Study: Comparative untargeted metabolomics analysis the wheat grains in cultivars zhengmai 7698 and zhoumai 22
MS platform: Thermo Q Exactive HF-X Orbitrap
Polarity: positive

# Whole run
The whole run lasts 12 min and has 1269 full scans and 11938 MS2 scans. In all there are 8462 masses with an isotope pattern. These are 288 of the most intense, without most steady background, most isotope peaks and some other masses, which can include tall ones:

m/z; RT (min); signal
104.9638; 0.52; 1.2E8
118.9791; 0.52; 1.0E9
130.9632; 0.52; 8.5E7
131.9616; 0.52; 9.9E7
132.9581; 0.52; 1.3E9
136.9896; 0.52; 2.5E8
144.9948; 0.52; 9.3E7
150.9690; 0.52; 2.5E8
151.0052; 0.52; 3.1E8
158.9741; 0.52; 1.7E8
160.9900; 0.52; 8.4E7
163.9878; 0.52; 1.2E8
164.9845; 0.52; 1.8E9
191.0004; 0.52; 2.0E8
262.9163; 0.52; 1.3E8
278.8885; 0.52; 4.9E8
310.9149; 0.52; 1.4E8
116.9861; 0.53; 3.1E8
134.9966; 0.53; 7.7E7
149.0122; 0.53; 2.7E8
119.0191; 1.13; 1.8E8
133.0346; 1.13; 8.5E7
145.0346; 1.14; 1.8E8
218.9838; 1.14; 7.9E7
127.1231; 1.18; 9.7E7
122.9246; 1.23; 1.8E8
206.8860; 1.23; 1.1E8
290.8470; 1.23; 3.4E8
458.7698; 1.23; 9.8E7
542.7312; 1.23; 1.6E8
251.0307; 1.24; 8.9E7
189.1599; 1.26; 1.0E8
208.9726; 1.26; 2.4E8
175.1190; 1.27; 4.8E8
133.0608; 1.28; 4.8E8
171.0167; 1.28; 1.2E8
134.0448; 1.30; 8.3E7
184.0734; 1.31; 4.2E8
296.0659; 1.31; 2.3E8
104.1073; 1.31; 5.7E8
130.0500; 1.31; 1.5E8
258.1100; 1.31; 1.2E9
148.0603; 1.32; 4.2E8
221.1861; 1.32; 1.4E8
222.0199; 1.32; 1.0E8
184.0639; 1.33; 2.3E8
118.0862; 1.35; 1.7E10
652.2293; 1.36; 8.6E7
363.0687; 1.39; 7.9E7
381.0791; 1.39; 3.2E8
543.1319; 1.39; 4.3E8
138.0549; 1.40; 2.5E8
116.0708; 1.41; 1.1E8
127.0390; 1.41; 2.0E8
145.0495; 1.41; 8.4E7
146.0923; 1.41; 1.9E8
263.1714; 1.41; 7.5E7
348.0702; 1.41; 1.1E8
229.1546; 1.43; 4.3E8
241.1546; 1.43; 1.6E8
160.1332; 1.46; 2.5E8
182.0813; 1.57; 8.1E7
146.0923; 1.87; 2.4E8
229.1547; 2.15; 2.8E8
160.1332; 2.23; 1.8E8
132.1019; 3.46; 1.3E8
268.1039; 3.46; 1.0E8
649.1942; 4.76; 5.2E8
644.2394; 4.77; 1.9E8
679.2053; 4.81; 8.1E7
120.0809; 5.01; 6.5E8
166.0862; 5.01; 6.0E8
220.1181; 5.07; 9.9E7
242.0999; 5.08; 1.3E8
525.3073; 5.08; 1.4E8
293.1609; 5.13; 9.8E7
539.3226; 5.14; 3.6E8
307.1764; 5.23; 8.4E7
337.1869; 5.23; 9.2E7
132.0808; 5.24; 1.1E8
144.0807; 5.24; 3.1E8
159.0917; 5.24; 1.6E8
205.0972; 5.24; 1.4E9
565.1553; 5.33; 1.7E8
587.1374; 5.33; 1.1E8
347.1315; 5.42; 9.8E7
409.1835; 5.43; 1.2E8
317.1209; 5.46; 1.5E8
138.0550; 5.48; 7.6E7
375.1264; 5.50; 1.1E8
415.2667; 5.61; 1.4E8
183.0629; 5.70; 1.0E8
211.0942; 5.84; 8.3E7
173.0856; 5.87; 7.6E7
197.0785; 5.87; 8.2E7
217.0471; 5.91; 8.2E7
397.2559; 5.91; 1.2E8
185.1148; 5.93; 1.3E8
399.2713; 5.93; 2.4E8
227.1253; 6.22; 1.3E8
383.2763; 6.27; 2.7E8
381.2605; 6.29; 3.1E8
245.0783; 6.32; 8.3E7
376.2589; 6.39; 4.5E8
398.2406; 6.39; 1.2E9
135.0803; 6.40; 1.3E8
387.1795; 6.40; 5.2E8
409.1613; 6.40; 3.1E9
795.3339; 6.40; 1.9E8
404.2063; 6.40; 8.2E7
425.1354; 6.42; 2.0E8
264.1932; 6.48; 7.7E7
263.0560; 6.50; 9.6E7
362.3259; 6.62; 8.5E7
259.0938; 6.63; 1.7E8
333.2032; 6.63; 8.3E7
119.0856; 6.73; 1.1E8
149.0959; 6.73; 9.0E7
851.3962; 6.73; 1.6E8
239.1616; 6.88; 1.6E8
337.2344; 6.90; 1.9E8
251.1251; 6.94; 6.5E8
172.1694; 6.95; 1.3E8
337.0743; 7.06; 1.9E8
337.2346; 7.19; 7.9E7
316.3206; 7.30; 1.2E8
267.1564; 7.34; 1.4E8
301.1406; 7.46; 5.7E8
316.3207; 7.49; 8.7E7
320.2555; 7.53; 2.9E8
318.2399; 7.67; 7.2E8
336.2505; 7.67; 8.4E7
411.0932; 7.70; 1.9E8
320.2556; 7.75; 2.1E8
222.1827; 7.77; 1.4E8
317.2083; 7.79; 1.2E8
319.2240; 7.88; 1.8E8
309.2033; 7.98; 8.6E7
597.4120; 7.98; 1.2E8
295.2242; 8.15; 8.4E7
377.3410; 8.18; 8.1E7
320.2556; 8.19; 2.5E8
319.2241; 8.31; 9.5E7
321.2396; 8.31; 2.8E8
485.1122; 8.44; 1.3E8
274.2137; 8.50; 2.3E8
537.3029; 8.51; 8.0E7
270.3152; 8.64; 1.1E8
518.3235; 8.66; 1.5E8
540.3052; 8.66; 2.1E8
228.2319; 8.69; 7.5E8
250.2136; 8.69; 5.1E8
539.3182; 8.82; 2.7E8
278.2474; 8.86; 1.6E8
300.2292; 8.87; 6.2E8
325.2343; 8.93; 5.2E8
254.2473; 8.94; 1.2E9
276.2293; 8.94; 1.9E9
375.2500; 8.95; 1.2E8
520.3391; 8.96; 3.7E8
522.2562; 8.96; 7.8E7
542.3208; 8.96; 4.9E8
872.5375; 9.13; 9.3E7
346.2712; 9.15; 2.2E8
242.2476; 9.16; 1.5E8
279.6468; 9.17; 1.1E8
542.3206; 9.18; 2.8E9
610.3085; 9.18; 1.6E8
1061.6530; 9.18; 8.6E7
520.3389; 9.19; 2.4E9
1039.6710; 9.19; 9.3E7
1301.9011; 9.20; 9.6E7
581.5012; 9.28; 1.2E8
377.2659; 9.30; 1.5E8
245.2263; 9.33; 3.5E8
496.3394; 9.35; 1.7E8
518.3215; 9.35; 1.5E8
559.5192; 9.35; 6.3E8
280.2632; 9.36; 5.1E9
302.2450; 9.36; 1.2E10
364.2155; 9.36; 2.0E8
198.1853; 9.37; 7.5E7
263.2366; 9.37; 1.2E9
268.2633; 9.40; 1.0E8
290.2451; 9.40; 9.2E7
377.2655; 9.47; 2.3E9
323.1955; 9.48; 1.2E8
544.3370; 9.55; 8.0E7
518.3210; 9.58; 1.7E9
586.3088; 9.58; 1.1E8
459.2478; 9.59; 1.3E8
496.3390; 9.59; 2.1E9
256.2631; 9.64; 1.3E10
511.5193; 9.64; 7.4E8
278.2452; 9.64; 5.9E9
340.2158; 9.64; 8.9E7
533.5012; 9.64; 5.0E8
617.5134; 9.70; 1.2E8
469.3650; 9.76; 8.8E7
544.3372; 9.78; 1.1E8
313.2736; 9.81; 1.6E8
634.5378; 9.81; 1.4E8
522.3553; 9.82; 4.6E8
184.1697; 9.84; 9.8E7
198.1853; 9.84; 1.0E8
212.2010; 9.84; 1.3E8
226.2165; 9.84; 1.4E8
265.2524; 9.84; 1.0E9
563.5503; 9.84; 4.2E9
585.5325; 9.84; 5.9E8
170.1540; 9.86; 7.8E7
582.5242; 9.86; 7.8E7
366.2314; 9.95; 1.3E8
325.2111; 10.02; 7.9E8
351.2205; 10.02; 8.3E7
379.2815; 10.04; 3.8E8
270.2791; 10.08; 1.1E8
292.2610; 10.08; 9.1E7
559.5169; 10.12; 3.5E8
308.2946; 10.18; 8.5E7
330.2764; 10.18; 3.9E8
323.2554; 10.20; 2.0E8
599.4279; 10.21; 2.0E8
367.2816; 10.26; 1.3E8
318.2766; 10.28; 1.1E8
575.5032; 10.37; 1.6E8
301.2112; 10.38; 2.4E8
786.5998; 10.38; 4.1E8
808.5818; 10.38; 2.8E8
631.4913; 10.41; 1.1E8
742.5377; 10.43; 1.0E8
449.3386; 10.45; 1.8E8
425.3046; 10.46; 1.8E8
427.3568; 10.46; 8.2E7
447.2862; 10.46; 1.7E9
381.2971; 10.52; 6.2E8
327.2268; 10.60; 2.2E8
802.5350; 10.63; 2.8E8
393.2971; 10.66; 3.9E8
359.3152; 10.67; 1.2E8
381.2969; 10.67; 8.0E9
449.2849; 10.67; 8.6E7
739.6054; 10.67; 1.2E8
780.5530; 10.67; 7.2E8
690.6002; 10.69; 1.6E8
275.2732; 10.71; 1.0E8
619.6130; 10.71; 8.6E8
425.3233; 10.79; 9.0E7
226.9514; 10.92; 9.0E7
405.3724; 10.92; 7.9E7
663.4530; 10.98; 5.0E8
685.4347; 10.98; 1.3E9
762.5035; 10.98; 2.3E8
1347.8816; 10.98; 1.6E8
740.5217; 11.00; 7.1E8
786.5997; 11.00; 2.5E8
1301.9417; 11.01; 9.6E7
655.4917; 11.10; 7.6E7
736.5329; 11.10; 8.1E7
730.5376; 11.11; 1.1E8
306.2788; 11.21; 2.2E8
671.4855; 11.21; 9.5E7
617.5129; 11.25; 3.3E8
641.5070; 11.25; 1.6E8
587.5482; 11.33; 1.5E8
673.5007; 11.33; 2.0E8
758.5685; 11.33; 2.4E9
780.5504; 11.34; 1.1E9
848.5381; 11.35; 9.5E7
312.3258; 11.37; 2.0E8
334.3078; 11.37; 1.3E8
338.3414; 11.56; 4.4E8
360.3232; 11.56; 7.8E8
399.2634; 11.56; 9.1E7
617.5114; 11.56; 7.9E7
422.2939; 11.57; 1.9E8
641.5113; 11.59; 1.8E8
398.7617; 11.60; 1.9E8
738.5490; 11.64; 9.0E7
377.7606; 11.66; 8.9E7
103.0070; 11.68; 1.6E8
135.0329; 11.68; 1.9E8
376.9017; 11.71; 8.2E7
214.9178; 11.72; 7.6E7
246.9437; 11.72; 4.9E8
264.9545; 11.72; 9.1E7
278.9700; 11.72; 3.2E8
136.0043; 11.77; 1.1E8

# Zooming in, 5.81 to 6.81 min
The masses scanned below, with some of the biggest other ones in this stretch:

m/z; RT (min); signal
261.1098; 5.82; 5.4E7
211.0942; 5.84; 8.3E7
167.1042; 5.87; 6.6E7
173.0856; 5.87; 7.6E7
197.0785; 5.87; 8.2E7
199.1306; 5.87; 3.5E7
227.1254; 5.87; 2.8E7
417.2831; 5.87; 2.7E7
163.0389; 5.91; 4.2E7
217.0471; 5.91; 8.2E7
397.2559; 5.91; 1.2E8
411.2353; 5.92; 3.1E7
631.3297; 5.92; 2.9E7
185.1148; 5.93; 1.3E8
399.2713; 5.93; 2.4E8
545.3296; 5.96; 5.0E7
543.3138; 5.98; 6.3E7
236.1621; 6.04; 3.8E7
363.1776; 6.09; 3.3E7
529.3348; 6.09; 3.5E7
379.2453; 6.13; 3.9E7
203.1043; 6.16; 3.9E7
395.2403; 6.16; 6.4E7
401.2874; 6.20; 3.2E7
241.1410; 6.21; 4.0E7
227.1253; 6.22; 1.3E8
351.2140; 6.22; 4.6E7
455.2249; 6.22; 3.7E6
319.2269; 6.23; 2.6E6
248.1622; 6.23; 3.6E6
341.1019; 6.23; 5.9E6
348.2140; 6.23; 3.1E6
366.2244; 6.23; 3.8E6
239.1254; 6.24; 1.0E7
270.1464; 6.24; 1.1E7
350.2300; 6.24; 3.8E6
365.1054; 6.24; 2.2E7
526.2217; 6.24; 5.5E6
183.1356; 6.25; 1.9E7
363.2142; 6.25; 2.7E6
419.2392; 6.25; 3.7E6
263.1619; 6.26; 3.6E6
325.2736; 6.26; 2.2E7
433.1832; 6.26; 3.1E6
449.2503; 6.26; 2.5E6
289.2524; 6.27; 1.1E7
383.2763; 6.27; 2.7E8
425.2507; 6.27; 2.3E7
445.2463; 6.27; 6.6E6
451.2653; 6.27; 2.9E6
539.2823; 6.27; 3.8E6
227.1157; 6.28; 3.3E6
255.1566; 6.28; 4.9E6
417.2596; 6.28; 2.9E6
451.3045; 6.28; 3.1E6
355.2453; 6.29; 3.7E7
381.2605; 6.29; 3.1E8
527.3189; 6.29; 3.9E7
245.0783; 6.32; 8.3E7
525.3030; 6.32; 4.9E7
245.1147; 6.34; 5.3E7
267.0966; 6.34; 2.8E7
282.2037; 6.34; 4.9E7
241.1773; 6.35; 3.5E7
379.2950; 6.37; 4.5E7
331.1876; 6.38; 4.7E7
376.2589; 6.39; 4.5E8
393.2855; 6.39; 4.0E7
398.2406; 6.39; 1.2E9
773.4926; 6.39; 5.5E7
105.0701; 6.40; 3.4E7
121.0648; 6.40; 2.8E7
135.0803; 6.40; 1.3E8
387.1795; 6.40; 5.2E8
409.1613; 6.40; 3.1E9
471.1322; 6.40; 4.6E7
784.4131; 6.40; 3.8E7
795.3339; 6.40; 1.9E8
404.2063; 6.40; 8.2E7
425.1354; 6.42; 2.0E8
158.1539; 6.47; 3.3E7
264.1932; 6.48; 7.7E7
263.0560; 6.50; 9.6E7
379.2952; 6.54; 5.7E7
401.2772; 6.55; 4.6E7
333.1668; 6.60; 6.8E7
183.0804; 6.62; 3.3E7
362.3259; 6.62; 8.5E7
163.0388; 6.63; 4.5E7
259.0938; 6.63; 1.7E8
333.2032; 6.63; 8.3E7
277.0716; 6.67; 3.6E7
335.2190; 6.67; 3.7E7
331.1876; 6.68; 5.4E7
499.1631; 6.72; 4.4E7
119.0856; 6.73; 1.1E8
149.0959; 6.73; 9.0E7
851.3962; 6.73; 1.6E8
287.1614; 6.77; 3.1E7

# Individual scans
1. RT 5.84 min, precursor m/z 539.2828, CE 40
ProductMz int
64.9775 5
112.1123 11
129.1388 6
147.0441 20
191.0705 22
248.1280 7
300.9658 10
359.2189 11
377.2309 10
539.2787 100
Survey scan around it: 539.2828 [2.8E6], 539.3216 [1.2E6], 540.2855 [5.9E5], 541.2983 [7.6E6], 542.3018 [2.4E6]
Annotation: Mass differences fit C6H10O5 to 377.2309, C6H12O6 to 359.2189. Low-mass fragments fit 129.1388 C7H17N2+, 112.1123 C7H14N+. Formula: undetermined. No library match.

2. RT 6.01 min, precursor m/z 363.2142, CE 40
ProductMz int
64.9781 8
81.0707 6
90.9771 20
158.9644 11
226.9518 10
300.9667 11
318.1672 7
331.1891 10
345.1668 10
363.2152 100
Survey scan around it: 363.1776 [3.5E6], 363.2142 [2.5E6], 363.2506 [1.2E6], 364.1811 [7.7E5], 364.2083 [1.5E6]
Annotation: Mass differences fit CH4O to 331.1891. Low-mass fragments fit 81.0707 C6H9+. Formula: undetermined. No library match. The spectrum may be mixed.

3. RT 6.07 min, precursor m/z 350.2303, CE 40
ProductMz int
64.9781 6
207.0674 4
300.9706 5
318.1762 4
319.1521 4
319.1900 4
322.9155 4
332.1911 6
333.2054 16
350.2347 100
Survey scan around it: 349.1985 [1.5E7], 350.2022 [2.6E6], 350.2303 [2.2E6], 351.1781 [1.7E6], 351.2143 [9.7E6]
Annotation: Mass differences fit NH3 to 333.2054. Formula: undetermined. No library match. The spectrum may be mixed.

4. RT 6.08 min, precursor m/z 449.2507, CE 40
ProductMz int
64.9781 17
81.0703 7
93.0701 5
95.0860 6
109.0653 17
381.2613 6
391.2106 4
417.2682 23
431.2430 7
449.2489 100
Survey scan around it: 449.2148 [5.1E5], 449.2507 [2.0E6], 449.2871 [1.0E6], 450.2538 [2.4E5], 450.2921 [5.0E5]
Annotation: Mass differences fit H2O to 431.2430. Low-mass fragments fit 109.0653 C7H9O+, 95.0860 C7H11+, 93.0701 C7H9+, 81.0703 C6H9+. Formula: undetermined. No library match.

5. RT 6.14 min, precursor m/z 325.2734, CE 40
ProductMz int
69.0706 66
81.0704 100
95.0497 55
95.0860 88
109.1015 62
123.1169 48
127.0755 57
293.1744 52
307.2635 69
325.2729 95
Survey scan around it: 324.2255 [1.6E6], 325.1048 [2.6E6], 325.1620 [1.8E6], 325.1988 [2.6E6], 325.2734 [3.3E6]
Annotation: Mass differences fit H2O to 307.2635. Low-mass fragments fit 123.1169 C9H15+, 109.1015 C8H13+, 95.0860 C7H11+, 95.0497 C6H7O+, 81.0704 C6H9+, 69.0706 C5H9+. Formula: undetermined. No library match. The spectrum may be mixed.

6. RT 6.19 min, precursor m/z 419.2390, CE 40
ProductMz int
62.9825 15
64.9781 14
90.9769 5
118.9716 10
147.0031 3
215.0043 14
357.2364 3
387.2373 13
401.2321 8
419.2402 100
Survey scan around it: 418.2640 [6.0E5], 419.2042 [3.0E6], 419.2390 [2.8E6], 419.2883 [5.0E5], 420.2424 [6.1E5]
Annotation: Formula: undetermined. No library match. The spectrum may be mixed.

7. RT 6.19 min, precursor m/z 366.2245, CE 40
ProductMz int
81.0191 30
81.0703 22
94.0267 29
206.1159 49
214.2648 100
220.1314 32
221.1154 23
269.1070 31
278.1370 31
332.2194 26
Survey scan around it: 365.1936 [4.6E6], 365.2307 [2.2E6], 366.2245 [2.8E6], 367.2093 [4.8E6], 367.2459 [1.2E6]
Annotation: Tentative composition C18H33NNaO5+. Another ion of the same compound would help confirm this.
Fragment ions:
278.1370 C13H21NNaO4+
221.1154 C11H18NaO3+
220.1314 C11H19NNaO2+
206.1159 C10H17NNaO2+
94.0267 C3H5NNaO+
81.0703 C6H9+

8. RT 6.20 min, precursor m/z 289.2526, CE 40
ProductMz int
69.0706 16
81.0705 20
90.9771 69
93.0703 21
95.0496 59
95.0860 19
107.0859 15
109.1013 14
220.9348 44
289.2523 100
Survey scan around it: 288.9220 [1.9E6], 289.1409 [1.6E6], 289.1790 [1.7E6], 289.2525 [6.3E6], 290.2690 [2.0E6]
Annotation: Composition C20H33O+; not identified further. The spectrum may be mixed.
Fragment ions:
289.2523 precursor
109.1013 C8H13+
107.0859 C8H11+
95.0860 C7H11+
95.0496 C6H7O+
93.0703 C7H9+
81.0705 C6H9+
69.0706 C5H9+

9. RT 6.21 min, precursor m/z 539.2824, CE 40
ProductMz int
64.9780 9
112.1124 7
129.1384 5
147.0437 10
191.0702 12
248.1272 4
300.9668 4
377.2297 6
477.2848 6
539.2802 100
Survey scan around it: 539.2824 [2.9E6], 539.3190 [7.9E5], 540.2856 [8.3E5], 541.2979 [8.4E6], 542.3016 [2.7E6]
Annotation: Mass differences fit C6H10O5 to 377.2297. Low-mass fragments fit 129.1384 C7H17N2+, 112.1124 C7H14N+. Formula: undetermined. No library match.

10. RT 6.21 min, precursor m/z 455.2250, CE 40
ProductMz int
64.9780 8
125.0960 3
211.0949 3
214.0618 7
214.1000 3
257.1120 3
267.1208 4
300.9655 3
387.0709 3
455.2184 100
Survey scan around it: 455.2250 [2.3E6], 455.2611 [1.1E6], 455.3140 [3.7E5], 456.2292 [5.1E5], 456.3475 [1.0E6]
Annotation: Formula: undetermined. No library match. The spectrum may be mixed.

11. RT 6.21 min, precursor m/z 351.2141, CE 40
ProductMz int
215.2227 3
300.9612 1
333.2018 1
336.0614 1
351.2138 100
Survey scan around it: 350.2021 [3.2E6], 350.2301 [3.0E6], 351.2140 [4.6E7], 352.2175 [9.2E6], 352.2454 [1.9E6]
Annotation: Tentative composition C18H32NaO5+. A better scan would help confirm this.

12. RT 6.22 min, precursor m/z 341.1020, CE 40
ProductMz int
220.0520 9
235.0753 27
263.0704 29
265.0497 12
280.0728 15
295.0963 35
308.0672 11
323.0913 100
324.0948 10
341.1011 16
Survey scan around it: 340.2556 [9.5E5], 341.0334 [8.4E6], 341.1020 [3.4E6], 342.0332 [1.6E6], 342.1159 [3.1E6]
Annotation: Ion C19H17O6+, likely [M+H]+ of C19H16O6; structure open. The spectrum may be mixed.
Candidates for C19H16O6 [M+H]+, with the chance of each:
COc1cc(-c2c(O)c(C=O)cc3ccc(O)c(OC)c23)ccc1O 7%
COc1cc(-c2cc3cc(C=CC(=O)O)cc(OC)c3o2)ccc1O 5%
COc1ccc(-c2cc3cc(C=CC(=O)O)cc(OC)c3o2)cc1O 3%
something else 85%
Fragment ions:
341.1011 precursor
323.0913 C19H15O5+
308.0672 C18H12O5+•
295.0963 C18H15O4+
280.0728 C17H12O4+•
265.0497 C16H9O4+
263.0704 C17H11O3+
235.0753 C16H11O2+

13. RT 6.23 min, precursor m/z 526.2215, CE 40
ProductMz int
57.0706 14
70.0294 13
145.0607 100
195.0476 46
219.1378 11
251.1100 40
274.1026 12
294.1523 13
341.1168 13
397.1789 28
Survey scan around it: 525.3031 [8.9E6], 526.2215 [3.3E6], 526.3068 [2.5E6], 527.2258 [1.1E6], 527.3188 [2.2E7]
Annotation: Mass differences fit C5H7NO3 to 397.1789. Low-mass fragments fit 145.0607 C5H9N2O3+, 70.0294 C3H4NO+, 57.0706 C4H9+. Formula: undetermined. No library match.

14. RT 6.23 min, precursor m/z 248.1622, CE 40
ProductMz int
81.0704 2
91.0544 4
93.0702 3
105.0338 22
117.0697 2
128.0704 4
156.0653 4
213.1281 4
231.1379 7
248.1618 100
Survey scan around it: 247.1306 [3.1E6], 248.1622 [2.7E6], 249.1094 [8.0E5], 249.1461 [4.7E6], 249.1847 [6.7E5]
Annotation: Tentative composition C13H23NNaO2+. Another ion of the same compound would help confirm this.
Fragment ions:
248.1618 precursor
128.0704 C6H10NO2+
117.0697 C9H9+
105.0338 C7H5O+
93.0702 C7H9+
91.0544 C7H7+
81.0704 C6H9+

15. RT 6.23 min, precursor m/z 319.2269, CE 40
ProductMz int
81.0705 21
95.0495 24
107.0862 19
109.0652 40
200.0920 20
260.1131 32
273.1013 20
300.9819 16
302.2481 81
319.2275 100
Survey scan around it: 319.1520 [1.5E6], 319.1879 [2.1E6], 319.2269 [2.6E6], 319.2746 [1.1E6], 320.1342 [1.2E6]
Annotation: Composition C20H31O3+; not identified further. The spectrum may be mixed.
Fragment ions:
319.2275 precursor
109.0652 C7H9O+
107.0862 C8H11+
95.0495 C6H7O+
81.0705 C6H9+

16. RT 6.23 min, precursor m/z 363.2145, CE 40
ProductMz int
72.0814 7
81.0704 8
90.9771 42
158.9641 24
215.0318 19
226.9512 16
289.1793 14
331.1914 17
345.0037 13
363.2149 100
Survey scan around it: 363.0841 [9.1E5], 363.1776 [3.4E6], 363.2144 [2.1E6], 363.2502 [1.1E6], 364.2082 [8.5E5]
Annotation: Low-mass fragments fit 81.0704 C6H9+, 72.0814 C4H10N+. Formula: undetermined. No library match. The spectrum may be mixed.

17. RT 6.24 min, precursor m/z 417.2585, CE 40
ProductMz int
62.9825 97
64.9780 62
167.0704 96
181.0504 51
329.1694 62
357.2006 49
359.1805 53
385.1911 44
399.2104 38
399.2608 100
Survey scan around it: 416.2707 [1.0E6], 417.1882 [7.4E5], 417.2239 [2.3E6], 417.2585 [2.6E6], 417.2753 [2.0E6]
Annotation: Formula: undetermined. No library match. The spectrum may be mixed.

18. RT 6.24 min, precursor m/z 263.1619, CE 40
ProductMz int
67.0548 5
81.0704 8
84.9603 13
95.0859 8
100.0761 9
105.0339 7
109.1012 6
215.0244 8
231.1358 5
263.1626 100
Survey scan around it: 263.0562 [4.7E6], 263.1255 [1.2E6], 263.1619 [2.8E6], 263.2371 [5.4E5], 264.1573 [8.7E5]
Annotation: Tentative composition C14H24NaO3+. The spectrum may be mixed.
Fragment ions:
263.1626 precursor
231.1358 C13H20NaO2+
109.1012 C8H13+
105.0339 C7H5O+
95.0859 C7H11+
81.0704 C6H9+
67.0548 C5H7+

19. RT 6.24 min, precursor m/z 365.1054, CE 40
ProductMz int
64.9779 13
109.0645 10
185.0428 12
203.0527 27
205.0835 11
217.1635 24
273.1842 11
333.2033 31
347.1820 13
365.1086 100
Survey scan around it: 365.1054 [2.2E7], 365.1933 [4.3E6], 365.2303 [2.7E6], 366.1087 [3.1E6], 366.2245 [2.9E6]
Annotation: Tentative composition C12H22NaO11+. A better scan would help confirm this.
Fragment ions:
365.1086 precursor
203.0527 C6H12NaO6+
185.0428 C6H10NaO5+
109.0645 C7H9O+

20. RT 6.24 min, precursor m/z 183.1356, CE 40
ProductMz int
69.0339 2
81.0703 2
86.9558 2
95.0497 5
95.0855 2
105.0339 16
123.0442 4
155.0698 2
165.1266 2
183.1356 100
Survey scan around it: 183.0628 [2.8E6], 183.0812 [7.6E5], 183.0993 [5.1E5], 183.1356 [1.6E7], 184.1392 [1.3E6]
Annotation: Formula: undetermined. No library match.

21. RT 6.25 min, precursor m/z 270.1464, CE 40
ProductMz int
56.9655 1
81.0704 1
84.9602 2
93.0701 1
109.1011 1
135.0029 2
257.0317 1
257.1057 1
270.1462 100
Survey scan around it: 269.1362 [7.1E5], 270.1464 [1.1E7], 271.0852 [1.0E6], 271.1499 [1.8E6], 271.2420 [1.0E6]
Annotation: Low-mass fragments fit 109.1011 C8H13+, 93.0701 C7H9+, 81.0704 C6H9+. Formula: undetermined. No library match.

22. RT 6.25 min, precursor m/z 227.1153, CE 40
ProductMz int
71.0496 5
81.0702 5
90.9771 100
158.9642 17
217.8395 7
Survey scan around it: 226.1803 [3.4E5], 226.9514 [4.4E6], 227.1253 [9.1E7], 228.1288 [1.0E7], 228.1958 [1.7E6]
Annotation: Composition C12H16N2NaO+; not identified further. Another ion of the same compound would help confirm this. The spectrum may be mixed.

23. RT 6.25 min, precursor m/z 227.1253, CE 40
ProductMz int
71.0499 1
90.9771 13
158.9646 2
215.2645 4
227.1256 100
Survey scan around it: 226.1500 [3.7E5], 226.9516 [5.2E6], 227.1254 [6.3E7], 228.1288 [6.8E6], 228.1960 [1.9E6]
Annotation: Tentative composition C10H20NaO4+. Another ion of the same compound would help confirm this.

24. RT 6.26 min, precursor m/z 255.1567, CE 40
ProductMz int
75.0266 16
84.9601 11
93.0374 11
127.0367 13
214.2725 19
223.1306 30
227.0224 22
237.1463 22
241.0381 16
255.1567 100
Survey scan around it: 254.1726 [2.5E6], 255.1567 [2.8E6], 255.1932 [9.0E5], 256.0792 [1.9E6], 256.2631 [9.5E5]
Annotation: Composition C12H24NaO4+; not identified further. Another ion of the same compound would help confirm this. The spectrum may be mixed.

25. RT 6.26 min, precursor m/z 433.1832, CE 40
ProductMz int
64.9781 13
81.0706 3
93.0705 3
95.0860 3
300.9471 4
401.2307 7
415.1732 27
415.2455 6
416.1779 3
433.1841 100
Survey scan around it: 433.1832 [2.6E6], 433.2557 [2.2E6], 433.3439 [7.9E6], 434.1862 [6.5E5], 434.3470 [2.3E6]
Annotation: Ion C21H30NaO8+, likely [M+Na]+ of C21H30O8; structure open. The spectrum may be mixed.
Fragment ions:
433.1841 precursor
415.1732 C21H28NaO7+
95.0860 C7H11+
93.0705 C7H9+
81.0706 C6H9+

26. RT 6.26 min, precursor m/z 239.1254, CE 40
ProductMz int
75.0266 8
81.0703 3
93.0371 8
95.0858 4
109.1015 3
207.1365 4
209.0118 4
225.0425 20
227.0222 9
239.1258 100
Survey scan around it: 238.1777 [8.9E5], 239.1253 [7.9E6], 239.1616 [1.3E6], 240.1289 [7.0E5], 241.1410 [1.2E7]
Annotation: Ion C11H20NaO4+, likely [M+Na]+ of C11H20O4; structure open.

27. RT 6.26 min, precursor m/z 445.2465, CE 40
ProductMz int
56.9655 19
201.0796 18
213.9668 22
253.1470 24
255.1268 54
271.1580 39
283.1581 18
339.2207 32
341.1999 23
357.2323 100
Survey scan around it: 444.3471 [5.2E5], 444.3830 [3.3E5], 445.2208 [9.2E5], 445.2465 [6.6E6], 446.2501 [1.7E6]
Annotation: Tentative formulas, best first: C21H38N2O6P+, score 0.15. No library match.

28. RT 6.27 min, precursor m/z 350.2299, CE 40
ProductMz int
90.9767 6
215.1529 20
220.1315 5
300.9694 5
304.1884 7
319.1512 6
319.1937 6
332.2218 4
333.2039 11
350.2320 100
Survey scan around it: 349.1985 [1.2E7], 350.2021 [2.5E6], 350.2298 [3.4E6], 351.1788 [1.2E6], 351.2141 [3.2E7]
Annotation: Tentative composition C18H33NNaO4+. Another ion of the same compound would help confirm this.
Fragment ions:
350.2320 precursor
333.2039 C18H30NaO4+
332.2218 C18H31NNaO3+
304.1884 C16H27NNaO3+
220.1315 C11H19NNaO2+

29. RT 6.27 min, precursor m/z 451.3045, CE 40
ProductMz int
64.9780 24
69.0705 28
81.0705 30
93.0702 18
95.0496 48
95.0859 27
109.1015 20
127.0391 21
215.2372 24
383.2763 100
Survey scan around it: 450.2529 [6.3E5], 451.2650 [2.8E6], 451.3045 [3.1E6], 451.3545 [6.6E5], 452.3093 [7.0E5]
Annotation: Low-mass fragments fit 109.1015 C8H13+, 95.0859 C7H11+, 95.0496 C6H7O+, 93.0702 C7H9+, 81.0705 C6H9+, 69.0705 C5H9+. Formula: undetermined. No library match. The spectrum may be mixed.

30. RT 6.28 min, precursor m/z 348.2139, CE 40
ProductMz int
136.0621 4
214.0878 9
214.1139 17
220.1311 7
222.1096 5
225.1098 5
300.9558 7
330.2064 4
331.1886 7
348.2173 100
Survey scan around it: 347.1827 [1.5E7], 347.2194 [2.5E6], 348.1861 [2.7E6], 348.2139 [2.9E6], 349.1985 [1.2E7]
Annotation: Tentative composition C18H31NNaO4+. Another ion of the same compound would help confirm this. The spectrum may be mixed.
Fragment ions:
348.2173 precursor
331.1886 C18H28NaO4+
330.2064 C18H29NNaO3+
225.1098 C10H18NaO4+
222.1096 C10H17NNaO3+
220.1311 C11H19NNaO2+

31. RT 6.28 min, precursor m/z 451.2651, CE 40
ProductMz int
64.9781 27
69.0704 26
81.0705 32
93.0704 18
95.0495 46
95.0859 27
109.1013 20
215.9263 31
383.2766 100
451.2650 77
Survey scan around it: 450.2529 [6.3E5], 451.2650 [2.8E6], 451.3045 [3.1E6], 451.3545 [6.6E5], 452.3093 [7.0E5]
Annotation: Low-mass fragments fit 109.1013 C8H13+, 95.0859 C7H11+, 95.0495 C6H7O+, 93.0704 C7H9+, 81.0705 C6H9+, 69.0704 C5H9+. Tentative formulas, best first: C20H39N2O9+, score 0.14. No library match. The spectrum may be mixed.

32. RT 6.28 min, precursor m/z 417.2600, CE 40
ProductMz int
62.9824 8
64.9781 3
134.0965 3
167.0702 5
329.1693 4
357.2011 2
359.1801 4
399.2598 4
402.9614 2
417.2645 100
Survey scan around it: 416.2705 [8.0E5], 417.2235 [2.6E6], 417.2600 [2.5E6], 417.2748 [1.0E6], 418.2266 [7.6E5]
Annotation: Low-mass fragments fit 134.0965 C9H12N+. Formula: undetermined. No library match. The spectrum may be mixed.

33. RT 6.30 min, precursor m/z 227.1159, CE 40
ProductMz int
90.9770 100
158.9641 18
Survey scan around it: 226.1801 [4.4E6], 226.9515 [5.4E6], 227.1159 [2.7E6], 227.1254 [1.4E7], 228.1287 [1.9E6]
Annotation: Tentative composition C12H16N2NaO+. Another ion of the same compound would help confirm this. The spectrum may be mixed.

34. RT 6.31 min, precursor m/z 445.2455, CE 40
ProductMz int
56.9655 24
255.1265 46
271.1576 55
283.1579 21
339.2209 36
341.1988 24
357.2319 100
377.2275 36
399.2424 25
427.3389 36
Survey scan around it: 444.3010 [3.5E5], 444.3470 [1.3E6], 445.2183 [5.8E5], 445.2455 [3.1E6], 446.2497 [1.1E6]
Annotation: Mass differences fit CH2O2 to 399.2424. Tentative formulas, best first: C22H38ClN2O5+, score 0.25. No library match.

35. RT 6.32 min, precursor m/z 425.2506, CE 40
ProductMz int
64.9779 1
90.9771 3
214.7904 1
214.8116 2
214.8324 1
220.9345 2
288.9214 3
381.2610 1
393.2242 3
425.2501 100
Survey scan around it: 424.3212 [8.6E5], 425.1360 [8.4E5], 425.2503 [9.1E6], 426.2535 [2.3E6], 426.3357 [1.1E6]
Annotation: Ion C21H38NaO7+, likely [M+Na]+ of C21H38O7; structure open.

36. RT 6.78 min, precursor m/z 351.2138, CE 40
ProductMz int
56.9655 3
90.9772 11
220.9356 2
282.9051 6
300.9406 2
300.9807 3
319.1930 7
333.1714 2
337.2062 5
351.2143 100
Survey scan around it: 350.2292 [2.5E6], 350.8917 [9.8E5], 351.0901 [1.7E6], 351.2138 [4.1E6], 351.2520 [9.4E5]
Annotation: Tentative composition C18H32NaO5+. The spectrum may be mixed.

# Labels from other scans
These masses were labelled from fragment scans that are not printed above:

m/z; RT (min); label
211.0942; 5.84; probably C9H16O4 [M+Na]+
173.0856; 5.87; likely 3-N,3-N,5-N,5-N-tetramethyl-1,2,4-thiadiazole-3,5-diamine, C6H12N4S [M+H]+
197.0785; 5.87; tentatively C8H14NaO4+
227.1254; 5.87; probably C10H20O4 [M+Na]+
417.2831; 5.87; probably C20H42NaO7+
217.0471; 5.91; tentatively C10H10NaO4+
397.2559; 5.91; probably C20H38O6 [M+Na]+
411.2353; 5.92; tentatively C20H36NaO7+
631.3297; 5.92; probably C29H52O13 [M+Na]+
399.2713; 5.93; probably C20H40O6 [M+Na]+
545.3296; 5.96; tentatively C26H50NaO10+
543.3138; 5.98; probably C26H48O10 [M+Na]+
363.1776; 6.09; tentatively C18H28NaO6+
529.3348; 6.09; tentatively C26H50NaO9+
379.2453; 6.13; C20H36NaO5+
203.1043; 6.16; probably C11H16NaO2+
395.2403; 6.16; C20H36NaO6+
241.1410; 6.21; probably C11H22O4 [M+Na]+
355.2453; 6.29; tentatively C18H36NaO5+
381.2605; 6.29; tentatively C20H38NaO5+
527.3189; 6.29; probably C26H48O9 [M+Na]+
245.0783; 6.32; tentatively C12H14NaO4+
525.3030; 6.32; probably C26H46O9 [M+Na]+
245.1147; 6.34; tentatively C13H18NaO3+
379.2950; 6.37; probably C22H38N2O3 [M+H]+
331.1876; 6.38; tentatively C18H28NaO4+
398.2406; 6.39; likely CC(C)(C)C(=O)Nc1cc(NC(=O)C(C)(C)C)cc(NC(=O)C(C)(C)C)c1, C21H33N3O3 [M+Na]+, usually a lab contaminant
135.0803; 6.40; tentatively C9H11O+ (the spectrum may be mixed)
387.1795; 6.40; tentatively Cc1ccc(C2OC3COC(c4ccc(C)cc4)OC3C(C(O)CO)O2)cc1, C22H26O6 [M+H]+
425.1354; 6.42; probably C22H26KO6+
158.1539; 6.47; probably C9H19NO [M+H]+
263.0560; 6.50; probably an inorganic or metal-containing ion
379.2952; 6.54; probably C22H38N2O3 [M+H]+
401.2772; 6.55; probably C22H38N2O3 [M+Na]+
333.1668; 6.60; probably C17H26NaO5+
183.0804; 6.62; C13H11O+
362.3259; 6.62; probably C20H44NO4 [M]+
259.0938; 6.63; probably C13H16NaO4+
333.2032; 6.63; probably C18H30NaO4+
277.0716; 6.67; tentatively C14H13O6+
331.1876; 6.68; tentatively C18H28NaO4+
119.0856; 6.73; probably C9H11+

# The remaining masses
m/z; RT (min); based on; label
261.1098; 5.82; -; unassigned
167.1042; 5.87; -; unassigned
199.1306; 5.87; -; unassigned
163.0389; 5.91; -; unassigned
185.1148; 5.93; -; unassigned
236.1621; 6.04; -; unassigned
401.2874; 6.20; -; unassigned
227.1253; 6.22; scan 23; tentatively C10H20NaO4+
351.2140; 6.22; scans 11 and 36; tentatively C18H32NaO5+
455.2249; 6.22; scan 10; unassigned
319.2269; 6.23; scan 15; C20H31O3+ (the spectrum may be mixed)
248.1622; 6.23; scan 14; tentatively C13H23NNaO2+
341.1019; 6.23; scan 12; probably C19H16O6 [M+H]+ (the spectrum may be mixed)
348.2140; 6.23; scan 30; tentatively C18H31NNaO4+ (the spectrum may be mixed)
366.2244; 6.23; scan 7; tentatively C18H33NNaO5+
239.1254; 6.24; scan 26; probably C11H20O4 [M+Na]+
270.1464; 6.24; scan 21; unassigned
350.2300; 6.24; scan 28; tentatively C18H33NNaO4+
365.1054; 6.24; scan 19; tentatively C12H22NaO11+
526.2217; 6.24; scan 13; unassigned
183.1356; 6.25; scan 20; unassigned
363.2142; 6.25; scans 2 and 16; unassigned
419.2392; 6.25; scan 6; unassigned
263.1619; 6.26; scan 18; tentatively C14H24NaO3+ (the spectrum may be mixed)
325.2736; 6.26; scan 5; unassigned
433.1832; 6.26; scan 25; probably C21H30O8 [M+Na]+ (the spectrum may be mixed)
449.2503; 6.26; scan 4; unassigned
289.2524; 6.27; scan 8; C20H33O+ (the spectrum may be mixed)
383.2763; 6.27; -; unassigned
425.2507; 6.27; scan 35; probably C21H38O7 [M+Na]+
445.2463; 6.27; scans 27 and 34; unassigned
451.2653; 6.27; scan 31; unassigned
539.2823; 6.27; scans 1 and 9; unassigned
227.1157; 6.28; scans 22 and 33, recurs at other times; probably C12H16N2NaO+ (the spectrum may be mixed) (perhaps background, or a peak's tail)
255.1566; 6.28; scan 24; probably C12H24NaO4+ (the spectrum may be mixed)
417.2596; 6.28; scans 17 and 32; unassigned
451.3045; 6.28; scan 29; unassigned
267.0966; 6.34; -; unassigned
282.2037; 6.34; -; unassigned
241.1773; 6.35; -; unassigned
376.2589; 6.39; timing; probably [M+H]+ of the molecule that gives 398.2406 (C21H33N3O3), usually a lab contaminant
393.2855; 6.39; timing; probably [M+NH4]+ of the molecule that gives 398.2406 (C21H33N3O3), usually a lab contaminant
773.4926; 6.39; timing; probably [2M+Na]+ of the molecule that gives 398.2406 (C21H33N3O3), usually a lab contaminant
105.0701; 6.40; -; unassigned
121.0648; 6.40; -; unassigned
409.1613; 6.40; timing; probably [M+Na]+ of the molecule that gives 387.1795 (C22H26O6)
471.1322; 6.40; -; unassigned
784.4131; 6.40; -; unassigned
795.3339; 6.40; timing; probably [2M+Na]+ of the molecule that gives 387.1795 (C22H26O6)
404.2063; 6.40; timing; probably [M+NH4]+ of the molecule that gives 387.1795 (C22H26O6)
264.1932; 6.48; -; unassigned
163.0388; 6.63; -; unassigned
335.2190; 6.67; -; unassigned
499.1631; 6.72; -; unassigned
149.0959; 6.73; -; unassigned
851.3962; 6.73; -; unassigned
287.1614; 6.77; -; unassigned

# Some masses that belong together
- At 6.39 min, 4 masses probably come from one molecule, likely CC(C)(C)C(=O)Nc1cc(NC(=O)C(C)(C)C)cc(NC(=O)C(C)(C)C)c1 (C21H33N3O3), usually a lab contaminant: 398.2406 [M+Na]+, 376.2589 [M+H]+, 393.2855 [M+NH4]+ and 773.4926 [2M+Na]+.
- At 6.40 min, 4 masses probably come from one molecule, tentatively Cc1ccc(C2OC3COC(c4ccc(C)cc4)OC3C(C(O)CO)O2)cc1 (C22H26O6): 387.1795 [M+H]+, 409.1613 [M+Na]+, 404.2063 [M+NH4]+ and 795.3339 [2M+Na]+.